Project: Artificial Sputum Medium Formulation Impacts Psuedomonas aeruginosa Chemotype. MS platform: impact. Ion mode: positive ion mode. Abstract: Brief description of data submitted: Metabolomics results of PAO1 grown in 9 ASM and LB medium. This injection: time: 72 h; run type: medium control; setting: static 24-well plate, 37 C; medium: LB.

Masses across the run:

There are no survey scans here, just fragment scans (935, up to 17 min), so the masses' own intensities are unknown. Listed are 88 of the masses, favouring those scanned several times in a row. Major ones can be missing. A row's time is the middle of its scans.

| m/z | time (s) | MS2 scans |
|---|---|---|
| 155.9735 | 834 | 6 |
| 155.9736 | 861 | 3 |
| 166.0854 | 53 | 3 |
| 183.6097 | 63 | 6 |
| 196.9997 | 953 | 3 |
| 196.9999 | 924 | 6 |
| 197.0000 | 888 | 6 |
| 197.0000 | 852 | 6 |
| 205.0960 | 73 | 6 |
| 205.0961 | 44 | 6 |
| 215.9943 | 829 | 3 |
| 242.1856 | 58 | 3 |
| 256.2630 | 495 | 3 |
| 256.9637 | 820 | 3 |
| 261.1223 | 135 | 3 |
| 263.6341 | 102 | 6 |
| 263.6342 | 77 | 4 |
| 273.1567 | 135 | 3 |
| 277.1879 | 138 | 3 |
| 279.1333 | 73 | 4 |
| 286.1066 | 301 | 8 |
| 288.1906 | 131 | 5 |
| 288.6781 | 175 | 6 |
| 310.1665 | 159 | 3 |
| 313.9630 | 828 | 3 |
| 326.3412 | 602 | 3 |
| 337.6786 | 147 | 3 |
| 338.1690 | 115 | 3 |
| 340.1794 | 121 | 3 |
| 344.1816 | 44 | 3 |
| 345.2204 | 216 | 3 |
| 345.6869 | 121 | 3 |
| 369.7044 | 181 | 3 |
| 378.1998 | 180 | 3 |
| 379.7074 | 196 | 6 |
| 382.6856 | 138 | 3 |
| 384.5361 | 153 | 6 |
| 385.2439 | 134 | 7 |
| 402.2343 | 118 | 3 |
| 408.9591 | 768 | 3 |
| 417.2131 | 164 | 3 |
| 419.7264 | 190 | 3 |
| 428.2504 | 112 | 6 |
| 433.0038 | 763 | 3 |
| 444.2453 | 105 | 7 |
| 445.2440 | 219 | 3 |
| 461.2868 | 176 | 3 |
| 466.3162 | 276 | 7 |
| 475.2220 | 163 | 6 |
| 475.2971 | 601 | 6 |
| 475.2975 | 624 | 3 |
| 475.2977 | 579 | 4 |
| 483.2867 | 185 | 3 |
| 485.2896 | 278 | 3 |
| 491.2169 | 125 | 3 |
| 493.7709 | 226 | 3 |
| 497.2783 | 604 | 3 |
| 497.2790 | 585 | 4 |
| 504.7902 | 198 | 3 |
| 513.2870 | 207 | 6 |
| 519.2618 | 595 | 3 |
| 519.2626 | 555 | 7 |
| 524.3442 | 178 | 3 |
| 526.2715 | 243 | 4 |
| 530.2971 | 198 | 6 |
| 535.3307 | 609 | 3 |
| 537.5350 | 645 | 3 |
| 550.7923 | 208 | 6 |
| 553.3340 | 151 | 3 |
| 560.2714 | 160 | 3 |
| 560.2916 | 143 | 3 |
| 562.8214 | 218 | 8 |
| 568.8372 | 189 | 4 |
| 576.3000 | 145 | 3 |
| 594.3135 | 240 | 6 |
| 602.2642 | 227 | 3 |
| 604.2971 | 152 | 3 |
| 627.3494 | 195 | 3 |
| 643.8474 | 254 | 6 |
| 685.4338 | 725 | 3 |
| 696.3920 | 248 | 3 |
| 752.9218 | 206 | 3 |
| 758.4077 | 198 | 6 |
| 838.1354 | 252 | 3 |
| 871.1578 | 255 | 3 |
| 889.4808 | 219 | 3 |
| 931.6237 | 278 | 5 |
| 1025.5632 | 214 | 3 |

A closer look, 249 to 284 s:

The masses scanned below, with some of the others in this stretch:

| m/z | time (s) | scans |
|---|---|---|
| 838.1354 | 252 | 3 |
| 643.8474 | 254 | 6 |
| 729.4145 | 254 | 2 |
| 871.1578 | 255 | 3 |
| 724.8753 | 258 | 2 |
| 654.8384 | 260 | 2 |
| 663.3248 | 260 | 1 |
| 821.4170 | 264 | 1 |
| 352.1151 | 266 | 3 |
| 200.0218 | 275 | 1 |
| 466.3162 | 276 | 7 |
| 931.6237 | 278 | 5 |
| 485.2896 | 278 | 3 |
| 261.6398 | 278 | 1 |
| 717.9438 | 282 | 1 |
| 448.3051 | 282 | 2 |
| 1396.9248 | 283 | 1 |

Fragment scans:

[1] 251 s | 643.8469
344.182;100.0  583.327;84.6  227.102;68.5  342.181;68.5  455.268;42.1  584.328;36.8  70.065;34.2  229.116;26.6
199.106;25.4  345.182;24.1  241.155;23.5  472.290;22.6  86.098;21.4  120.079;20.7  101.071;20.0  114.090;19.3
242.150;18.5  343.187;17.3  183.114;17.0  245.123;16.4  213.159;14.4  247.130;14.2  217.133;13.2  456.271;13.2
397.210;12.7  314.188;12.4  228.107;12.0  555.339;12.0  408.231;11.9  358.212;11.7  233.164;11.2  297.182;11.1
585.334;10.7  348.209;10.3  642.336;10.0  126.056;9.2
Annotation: By mass alone: 126.056 C6H8NO2+, 101.071 C4H9N2O+, 70.065 C4H8N+. Possible markers: 70.065 (proline immonium).

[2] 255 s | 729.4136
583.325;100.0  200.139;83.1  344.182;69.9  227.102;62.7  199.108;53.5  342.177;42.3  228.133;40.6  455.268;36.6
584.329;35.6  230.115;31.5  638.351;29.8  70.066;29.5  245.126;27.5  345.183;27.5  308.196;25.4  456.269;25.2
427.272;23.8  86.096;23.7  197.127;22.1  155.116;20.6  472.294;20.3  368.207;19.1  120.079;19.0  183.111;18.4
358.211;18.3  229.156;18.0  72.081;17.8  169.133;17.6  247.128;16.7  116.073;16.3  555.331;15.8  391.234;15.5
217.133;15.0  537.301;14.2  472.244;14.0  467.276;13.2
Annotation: Neutral losses: C3H9NO2 to 638.351. By mass alone: 86.096 C5H12N+, 72.081 C4H10N+. Possible markers: 86.096 (leucine or isoleucine immonium).

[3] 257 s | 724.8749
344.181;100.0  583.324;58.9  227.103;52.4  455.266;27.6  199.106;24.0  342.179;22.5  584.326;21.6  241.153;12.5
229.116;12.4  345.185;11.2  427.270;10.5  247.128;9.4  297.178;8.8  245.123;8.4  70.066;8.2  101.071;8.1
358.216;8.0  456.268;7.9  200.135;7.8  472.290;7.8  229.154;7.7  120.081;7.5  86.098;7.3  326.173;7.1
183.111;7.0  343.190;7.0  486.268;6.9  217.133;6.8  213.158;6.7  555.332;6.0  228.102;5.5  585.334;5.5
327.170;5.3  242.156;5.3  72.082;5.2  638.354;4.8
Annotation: By mass alone: 120.081 C8H10N+, 101.071 C4H9N2O+.

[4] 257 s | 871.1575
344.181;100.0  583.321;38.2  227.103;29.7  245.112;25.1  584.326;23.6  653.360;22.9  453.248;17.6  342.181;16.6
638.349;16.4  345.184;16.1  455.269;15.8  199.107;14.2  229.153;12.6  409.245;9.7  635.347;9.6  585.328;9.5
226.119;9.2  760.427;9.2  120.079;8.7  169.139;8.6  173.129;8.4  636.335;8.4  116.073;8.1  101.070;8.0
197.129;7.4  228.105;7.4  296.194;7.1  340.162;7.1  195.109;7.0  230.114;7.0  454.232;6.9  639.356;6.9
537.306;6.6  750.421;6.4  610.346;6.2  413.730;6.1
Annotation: By mass alone: 101.070 C4H9N2O+.

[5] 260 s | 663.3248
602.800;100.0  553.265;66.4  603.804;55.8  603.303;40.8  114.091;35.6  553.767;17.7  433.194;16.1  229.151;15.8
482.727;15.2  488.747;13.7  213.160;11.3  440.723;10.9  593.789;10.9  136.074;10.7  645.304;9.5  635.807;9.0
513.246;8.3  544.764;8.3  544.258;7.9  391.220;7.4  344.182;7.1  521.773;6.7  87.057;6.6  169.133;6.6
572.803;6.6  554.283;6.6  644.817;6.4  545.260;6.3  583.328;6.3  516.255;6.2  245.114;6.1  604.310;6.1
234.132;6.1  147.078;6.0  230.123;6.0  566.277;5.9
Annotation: Neutral losses: C2H4O2 to 603.303. By mass alone: 169.133 C9H17N2O+.

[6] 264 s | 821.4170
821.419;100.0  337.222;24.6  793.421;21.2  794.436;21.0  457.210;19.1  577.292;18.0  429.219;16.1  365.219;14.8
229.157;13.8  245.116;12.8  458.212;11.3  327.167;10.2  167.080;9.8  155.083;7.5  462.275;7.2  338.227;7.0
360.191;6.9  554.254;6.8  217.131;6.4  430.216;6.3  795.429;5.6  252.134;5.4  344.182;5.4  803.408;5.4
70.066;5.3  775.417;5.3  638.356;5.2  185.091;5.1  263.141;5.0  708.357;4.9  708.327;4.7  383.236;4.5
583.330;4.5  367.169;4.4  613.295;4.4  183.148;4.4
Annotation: C41H57N8O10+; most likely C41H56N8O10 as [M+H]+. No structure assigned. A better scan would help confirm this. Estimated probability 0.75.
Fragment ions:
167.080 = C6H9N5O+•
185.091 = C8H13N2O3+
229.157 = C16H21O+
245.116 = C15H17O3+
252.134 = C12H18N3O3+
263.141 = C19H19O+
708.327 = C39H44N6O7+•
708.357 = C37H50N5O9+
793.421 = C40H57N8O9+
803.408 = C41H55N8O9+
821.419 = precursor

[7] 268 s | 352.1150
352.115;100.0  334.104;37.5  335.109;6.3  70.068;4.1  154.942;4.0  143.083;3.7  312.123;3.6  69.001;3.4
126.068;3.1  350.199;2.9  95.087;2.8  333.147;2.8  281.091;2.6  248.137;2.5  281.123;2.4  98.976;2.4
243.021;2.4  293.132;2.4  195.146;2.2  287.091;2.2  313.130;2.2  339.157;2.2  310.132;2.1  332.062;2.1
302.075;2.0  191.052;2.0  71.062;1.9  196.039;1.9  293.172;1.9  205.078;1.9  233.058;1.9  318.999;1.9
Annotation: Tentative composition C20H18NO5+. A better scan would help confirm this. Estimated probability 0.76.
Ranked candidates for C20H18NO5 [M]+:
Berberastine, COc1ccc2cc3[n+](cc2c1OC)CC(O)c1cc2c(cc1-3)OCO2, p=0.16
none of these, p=0.84
Fragment ions:
233.058 = C16H9O2+
287.091 = C16H15O5+
334.104 = C20H16NO4+
352.115 = precursor

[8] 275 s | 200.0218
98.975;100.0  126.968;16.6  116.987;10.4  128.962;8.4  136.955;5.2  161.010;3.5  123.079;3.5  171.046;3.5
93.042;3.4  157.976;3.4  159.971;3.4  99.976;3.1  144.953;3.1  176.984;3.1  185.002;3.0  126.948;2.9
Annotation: Likely inorganic or metal-containing ion. Estimated probability 0.80.

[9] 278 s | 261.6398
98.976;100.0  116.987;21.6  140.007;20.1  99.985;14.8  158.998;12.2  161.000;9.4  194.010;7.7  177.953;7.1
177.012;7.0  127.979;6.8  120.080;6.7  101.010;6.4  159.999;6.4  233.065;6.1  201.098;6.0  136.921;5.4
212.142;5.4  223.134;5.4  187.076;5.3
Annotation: Likely inorganic or metal-containing ion. A better scan would help confirm this. Estimated probability 0.78.

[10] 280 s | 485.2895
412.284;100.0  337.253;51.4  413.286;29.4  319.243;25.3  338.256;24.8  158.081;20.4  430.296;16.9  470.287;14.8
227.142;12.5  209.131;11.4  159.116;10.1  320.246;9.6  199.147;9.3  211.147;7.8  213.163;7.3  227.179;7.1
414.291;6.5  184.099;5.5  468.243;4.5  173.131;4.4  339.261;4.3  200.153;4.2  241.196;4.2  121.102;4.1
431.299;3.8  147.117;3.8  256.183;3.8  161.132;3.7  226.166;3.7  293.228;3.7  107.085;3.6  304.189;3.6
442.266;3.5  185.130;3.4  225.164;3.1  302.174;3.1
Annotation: Tentative composition C29H41O6+. The call may need more than this one scan.

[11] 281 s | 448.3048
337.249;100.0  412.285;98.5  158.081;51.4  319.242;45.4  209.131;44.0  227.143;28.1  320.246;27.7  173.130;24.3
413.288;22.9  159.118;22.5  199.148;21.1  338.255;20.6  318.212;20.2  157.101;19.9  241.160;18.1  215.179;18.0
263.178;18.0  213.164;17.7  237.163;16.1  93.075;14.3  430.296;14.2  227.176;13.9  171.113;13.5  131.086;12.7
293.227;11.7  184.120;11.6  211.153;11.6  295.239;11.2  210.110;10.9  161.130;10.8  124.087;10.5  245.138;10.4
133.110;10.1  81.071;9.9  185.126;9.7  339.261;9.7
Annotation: The ion is C26H42NO5+. Estimated probability 1.00. Likely class: Steroids and steroid derivatives.
Fragment ions:
131.086 = C10H11+
157.101 = C12H13+
158.081 = C7H12NO3+
199.148 = C15H19+
209.131 = C16H17+
213.164 = C16H21+
215.179 = C16H23+
227.143 = C16H19O+
237.163 = C18H21+
245.138 = C12H21O5+
319.242 = C24H31+
412.285 = C26H38NO3+
430.296 = C26H40NO4+

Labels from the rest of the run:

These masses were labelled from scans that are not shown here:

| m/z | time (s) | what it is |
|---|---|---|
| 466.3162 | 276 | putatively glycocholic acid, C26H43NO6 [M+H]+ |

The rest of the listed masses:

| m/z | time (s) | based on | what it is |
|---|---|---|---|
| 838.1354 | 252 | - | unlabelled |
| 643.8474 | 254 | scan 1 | unlabelled |
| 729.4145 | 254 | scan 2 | unlabelled |
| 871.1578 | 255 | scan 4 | unlabelled |
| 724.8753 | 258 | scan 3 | unlabelled |
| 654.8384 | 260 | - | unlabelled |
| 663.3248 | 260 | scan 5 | unlabelled |
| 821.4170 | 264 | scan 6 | probably C41H56N8O10 [M+H]+ |
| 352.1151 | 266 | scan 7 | tentatively C20H18NO5+ |
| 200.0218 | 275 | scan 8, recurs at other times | probably an inorganic or metal-containing ion (perhaps background, or a peak's tail) |
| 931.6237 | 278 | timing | probably [2M+H]+ of the molecule that gives 466.3162 (putatively glycocholic acid) |
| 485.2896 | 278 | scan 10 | tentatively C29H41O6+ |
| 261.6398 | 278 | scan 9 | probably an inorganic or metal-containing ion |
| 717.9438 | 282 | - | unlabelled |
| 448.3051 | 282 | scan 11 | C26H42NO5+ |
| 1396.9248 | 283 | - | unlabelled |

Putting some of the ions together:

- At 276 s, 2 masses probably come from one molecule, putatively glycocholic acid (C26H43NO6): 466.3162 [M+H]+ and 931.6237 [2M+H]+.